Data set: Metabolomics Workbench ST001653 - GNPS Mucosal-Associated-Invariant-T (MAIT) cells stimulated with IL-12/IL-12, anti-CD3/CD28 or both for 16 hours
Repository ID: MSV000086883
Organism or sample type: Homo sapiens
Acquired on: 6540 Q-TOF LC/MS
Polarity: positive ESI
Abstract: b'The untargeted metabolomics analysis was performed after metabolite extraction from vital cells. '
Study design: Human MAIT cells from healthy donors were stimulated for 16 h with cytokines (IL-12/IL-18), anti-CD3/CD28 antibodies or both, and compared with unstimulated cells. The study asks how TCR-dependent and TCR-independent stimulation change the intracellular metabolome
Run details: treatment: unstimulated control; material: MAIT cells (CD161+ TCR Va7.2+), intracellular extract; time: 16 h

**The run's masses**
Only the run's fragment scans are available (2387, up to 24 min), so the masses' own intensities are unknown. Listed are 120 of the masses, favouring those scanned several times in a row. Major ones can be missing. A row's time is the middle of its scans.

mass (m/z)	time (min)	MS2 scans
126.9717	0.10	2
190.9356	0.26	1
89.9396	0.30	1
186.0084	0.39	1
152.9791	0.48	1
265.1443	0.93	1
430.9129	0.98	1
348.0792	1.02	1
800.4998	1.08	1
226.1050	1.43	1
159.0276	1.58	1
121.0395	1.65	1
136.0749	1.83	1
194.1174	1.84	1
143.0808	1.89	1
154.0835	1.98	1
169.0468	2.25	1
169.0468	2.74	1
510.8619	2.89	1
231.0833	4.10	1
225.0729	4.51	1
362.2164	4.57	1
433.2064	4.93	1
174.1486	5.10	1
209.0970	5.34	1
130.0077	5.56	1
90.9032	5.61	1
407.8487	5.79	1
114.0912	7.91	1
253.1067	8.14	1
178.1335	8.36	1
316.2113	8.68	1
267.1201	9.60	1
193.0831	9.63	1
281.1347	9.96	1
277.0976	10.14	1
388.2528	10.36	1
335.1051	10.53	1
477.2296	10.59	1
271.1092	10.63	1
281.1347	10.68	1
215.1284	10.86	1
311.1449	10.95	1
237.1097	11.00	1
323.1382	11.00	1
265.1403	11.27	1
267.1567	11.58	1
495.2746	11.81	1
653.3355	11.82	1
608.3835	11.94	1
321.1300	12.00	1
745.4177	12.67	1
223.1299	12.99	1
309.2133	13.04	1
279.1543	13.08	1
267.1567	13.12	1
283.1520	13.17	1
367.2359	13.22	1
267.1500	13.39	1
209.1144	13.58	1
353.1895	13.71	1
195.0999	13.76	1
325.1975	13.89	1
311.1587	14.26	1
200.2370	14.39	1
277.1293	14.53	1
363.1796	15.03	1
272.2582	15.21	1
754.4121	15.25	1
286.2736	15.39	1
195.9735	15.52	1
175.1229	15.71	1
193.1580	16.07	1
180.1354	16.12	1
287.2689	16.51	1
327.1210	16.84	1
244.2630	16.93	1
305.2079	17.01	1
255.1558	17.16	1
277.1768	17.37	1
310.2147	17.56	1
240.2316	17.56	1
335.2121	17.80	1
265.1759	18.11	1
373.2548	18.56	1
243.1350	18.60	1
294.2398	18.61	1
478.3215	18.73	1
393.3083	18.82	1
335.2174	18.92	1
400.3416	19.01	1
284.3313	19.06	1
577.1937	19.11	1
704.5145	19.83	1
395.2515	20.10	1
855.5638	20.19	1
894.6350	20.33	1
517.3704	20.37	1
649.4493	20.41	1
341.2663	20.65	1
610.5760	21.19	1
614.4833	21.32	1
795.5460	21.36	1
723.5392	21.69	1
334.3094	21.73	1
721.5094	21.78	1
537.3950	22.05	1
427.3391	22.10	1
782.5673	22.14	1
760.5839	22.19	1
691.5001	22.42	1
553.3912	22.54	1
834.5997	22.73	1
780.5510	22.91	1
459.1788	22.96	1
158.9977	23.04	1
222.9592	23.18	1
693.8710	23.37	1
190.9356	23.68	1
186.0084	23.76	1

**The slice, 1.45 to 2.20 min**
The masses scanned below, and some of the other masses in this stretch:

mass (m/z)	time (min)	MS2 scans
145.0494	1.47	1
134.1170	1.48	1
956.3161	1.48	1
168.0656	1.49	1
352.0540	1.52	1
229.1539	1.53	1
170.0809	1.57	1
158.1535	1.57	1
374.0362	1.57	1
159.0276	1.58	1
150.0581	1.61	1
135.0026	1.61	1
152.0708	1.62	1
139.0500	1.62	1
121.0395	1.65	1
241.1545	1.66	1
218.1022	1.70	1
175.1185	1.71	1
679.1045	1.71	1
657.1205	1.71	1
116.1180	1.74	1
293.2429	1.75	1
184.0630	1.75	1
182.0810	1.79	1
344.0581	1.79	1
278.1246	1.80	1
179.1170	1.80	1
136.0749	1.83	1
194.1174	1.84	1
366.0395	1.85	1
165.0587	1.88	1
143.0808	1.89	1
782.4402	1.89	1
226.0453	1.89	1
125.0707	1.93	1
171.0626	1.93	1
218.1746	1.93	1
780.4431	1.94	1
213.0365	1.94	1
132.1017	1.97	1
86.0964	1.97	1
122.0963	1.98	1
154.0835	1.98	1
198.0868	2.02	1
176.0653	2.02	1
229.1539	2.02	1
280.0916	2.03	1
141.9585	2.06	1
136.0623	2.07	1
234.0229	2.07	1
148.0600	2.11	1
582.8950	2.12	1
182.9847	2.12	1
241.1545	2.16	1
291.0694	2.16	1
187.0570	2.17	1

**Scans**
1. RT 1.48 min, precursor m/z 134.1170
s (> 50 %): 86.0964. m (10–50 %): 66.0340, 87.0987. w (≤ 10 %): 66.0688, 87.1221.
Ion C6H16NO2+, likely [M+H]+ of C6H15NO2; structure open. (p = 0.90).
Fragment ions:
- 86.0964: C5H12N+ (loss of CH4O2)

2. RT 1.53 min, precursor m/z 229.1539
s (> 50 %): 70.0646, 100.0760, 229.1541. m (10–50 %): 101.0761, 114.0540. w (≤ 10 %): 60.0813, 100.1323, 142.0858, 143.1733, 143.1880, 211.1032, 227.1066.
The ion is C11H21N2O3+. (p = 0.97).
Candidates, with the chance of each:
- 23% Tmap, CC(C(=O)N1CCCC1C(=O)[O-])[N+](C)(C)C as [M]+
- 3% C[N+](C)(C)CCC(=O)N1CCCC1C(=O)O as [M]+ (in silico)
- 74% not listed
Fragment ions:
- 229.1541: C11H21N2O3+ (precursor)
- 142.0858: C7H12NO2+ (loss of C4H9NO)
- 114.0540: C5H8NO2+ (loss of C6H13NO)
- 100.0760: C5H10NO+ (loss of C6H11NO2)
- 70.0646: C4H8N+ (loss of C7H13NO3)
- 60.0813: C3H10N+ (loss of C8H11NO3)

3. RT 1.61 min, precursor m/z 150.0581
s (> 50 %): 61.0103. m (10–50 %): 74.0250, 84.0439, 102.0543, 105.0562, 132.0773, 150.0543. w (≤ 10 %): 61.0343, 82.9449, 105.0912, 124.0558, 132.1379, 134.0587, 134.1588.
Ion C5H12NO2S+, likely [M+H]+ of C5H11NO2S; structure open. (p = 0.95).
Candidates for C5H11NO2S [M+H]+, with the chance of each:
- 43% Methionine, CSCCC(N)C(=O)O
- 57% not listed
Fragment ions:
- 102.0543: C4H8NO2+ (loss of CH4S)
- 84.0439: C4H6NO+
- 61.0103: C2H5S+ (loss of C3H7NO2)

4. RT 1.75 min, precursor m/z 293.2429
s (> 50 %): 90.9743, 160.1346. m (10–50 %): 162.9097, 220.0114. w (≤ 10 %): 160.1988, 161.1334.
Best ion formula, uncertain: C14H33N2O4+.

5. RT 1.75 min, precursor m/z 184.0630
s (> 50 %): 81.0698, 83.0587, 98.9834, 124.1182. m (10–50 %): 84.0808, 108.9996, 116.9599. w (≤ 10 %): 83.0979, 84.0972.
No formula scored well. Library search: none.

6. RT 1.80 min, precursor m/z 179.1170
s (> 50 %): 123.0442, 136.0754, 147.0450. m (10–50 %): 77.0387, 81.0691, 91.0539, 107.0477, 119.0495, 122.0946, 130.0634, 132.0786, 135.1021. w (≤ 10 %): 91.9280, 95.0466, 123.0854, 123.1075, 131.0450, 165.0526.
No formula scored well. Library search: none.

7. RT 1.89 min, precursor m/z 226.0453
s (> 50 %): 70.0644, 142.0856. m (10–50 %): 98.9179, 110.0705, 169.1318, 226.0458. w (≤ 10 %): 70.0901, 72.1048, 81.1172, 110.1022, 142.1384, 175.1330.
No formula scored well. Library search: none.

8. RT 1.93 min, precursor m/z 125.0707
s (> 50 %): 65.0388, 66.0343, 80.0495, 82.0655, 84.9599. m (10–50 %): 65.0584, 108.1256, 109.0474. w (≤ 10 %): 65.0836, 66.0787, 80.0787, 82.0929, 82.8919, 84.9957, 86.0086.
Ion C6H9N2O+, likely [M+H]+ of C6H8N2O; structure open. (p = 0.93).
Candidates for C6H8N2O [M+H]+, with the chance of each:
- 38% 2,4-diaminophenol, Nc1ccc(O)c(N)c1
- 4% 4,6-dimethyl-1H-pyrimidin-2-one, Cc1cc(C)[nH]c(=O)n1
- 58% not listed
Fragment ions:
- 82.0655: C5H8N+ (loss of HNCO)
- 80.0495: C5H6N+ (loss of CH3NO)
- 66.0343: C4H4N+ (loss of C2H5NO)
- 65.0388: C5H5+ (loss of CH4N2O)

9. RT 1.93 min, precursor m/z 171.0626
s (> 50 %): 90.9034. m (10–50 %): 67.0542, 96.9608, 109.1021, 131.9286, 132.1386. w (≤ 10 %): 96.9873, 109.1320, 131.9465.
No formula scored well. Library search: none.

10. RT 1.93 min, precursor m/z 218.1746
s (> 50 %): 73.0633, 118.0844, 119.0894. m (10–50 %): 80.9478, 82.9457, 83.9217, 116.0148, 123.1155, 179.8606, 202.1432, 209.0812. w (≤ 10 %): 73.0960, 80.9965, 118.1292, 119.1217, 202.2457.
Best ion formula, uncertain: C11H24NO3+. Some main peaks are unassigned, so the spectrum may be mixed.

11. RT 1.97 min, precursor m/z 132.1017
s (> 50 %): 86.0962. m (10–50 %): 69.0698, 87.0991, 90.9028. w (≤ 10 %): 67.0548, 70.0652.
[M+H]+ of C6H13NO2; probably Isoleucine, CCC(C)C(N)C(=O)O or a near isomer. (p = 0.82). Class: Carboxylic acids and derivatives.
Fragment ions:
- 86.0962: C5H12N+ (loss of CH2O2)
- 69.0698: C5H9+ (loss of CH5NO2)

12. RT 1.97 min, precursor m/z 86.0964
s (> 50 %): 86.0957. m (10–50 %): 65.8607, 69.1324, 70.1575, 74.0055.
Best ion formula, uncertain: C5H12N+. This scan alone may not settle the call. Some main peaks are unassigned, so the spectrum may be mixed.

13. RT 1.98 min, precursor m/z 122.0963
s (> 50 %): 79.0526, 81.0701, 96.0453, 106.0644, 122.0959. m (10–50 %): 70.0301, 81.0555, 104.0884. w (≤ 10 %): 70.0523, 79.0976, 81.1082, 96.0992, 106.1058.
The ion is C8H12N+.

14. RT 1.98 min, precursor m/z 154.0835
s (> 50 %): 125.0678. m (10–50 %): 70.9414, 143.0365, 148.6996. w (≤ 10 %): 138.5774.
Elutes with scan 11, and the two masses fit one molecule, C6H13NO2, as [M+H]+ there and [M+Na]+ here. The ion is then C6H13NNaO2+.

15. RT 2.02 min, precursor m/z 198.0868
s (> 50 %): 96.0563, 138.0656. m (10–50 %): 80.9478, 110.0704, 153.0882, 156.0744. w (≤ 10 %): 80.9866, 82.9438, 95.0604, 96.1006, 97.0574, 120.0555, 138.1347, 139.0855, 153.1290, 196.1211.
Ion C8H12N3O3+, likely [M+H]+ of C8H11N3O3; structure open. This scan alone may not settle the call. (p = 0.84).
Fragment ions:
- 138.0656: C6H8N3O+ (loss of C2H4O2)
- 120.0555: C6H6N3+ (loss of C2H6O3)
- 110.0704: C5H8N3+ (loss of C3H4O3)
- 96.0563: C4H6N3+ (loss of C4H6O3)
- 95.0604: C5H7N2+ (loss of C3H5NO3)

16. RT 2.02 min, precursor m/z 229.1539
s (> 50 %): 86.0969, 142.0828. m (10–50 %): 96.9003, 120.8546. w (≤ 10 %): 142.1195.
Ion C11H21N2O3+, likely [M+H]+ of C11H20N2O3; structure open. Some main peaks are unassigned, so the spectrum may be mixed.

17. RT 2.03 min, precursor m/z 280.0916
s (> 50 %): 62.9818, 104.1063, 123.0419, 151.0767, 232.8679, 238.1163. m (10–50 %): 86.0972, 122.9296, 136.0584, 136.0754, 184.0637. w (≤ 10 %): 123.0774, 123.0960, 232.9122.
[M+Na]+ of C8H20NO6P; best candidate, uncertain: Glycero-3-phosphocholine, C[N+](C)(C)CCOP(=O)([O-])OCC(O)CO.

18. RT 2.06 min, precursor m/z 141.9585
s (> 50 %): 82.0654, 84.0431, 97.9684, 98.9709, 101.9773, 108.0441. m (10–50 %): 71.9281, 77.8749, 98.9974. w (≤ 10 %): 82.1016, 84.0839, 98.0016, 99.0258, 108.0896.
Likely inorganic or metal-containing ion. This scan alone may not settle the call. (p = 0.77)

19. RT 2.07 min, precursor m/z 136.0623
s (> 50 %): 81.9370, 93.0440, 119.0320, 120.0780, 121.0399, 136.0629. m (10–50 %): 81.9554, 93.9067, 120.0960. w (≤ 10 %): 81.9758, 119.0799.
Best ion formula, uncertain: C5H6N5+. This scan alone may not settle the call.

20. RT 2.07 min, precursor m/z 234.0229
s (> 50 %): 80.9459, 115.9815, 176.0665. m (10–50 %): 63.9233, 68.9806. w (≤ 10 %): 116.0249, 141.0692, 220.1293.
Likely inorganic or metal-containing ion. (p = 0.65)

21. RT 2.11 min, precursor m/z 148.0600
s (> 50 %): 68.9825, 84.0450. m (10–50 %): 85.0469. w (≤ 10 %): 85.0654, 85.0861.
[M+H]+ of C5H9NO4; best candidate, uncertain: glutamic acid, NC(CCC(=O)O)C(=O)O. Some main peaks are unassigned, so the spectrum may be mixed.

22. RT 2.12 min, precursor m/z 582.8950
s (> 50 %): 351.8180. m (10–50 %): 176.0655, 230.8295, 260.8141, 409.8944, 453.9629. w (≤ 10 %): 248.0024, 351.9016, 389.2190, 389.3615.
Likely inorganic or metal-containing ion. (p = 0.65)

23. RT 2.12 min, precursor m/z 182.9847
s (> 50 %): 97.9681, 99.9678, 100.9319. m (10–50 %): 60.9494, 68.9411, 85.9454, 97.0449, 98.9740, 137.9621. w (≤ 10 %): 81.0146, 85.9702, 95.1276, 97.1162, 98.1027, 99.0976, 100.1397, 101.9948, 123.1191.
Likely inorganic or metal-containing ion. (p = 0.65)

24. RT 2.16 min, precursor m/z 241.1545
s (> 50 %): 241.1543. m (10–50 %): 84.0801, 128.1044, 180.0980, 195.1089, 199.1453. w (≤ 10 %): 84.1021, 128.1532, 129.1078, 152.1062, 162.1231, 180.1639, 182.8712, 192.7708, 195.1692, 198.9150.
Best ion formula, uncertain: C12H21N2O3+. This scan alone may not settle the call.

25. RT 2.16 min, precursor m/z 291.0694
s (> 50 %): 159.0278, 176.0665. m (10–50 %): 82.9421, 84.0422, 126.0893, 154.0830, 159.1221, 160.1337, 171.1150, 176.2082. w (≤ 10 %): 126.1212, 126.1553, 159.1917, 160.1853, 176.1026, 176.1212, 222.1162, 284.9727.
Likely Inosine, O=c1nc[nH]c2c1ncn2C1OC(CO)C(O)C1O (C10H12N4O5, [M+Na]+). (p = 0.77). Class: Purine nucleosides. This scan alone may not settle the call.
Candidates for C10H12N4O5 [M+Na]+, with the chance of each:
- 77% Inosine, O=c1nc[nH]c2c1ncn2C1OC(CO)C(O)C1O
- 3% Allopurinol riboside, OCC1OC(n2ncc3c(O)ncnc32)C(O)C1O
- 20% not listed
Fragment ions:
- 176.0665: C5H10N3O4+ (loss of C5H2NNaO)
- 159.0278: C5H4N4NaO+ (loss of C5H8O4)
- 84.0422: C2H7NNaO+

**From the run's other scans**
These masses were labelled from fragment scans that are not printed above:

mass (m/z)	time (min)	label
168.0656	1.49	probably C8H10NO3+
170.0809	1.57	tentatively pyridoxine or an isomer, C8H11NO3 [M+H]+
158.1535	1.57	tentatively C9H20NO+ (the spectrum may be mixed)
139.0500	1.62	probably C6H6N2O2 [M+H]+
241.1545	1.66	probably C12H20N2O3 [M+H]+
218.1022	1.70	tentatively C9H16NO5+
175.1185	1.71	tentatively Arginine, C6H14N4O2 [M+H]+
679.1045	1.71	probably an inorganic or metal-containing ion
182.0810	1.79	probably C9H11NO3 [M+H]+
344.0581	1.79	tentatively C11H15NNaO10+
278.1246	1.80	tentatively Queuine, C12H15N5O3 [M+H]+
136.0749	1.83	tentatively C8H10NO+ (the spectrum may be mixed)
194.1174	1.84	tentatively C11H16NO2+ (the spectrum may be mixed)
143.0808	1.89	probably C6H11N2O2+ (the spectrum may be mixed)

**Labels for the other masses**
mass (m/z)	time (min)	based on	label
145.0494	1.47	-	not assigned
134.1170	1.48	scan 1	probably C6H15NO2 [M+H]+
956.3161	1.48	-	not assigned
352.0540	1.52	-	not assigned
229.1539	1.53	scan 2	C11H21N2O3+
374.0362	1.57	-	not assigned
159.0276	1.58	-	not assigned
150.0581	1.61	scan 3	probably C5H11NO2S [M+H]+
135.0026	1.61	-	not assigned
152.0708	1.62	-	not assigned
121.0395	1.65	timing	probably [M+H-H2O]+ of the molecule that gives 139.0500 (C6H6N2O2)
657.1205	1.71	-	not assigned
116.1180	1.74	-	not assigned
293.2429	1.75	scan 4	tentatively C14H33N2O4+
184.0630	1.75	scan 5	not assigned
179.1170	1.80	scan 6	not assigned
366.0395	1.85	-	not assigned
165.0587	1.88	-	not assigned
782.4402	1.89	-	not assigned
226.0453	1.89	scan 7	not assigned
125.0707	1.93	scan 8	probably C6H8N2O [M+H]+
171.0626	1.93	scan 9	not assigned
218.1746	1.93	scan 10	tentatively C11H24NO3+ (the spectrum may be mixed)
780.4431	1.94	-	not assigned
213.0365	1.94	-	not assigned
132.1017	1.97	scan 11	likely Isoleucine or an isomer, C6H13NO2 [M+H]+
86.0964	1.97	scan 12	tentatively C5H12N+ (the spectrum may be mixed)
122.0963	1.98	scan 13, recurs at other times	probably C8H12N+ (perhaps background, or a peak's tail)
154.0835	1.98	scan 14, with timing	probably [M+Na]+ of the molecule that gives 132.1017 (likely Isoleucine or an isomer)
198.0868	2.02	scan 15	probably C8H11N3O3 [M+H]+
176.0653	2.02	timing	probably [M+2Na-H]+ of the molecule that gives 132.1017 (likely Isoleucine or an isomer)
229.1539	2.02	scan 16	probably C11H20N2O3 [M+H]+ (the spectrum may be mixed)
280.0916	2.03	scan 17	tentatively Glycero-3-phosphocholine, C8H20NO6P [M+Na]+
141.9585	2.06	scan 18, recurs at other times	probably an inorganic or metal-containing ion (perhaps background, or a peak's tail)
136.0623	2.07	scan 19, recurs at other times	tentatively C5H6N5+ (perhaps background, or a peak's tail)
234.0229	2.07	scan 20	probably an inorganic or metal-containing ion
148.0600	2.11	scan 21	tentatively glutamic acid, C5H9NO4 [M+H]+ (the spectrum may be mixed)
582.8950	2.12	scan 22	probably an inorganic or metal-containing ion
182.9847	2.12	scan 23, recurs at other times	probably an inorganic or metal-containing ion (perhaps background, or a peak's tail)
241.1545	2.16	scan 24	tentatively C12H21N2O3+
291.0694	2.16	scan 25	likely Inosine, C10H12N4O5 [M+Na]+
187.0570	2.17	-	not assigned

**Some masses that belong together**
- At 1.62 min, 2 masses probably come from one molecule, C6H6N2O2: 139.0500 [M+H]+ and 121.0395 [M+H-H2O]+.
- At 1.97 min, 3 masses probably come from one molecule, likely Isoleucine or an isomer (C6H13NO2): 132.1017 [M+H]+, 154.0835 [M+Na]+ and 176.0653 [M+2Na-H]+.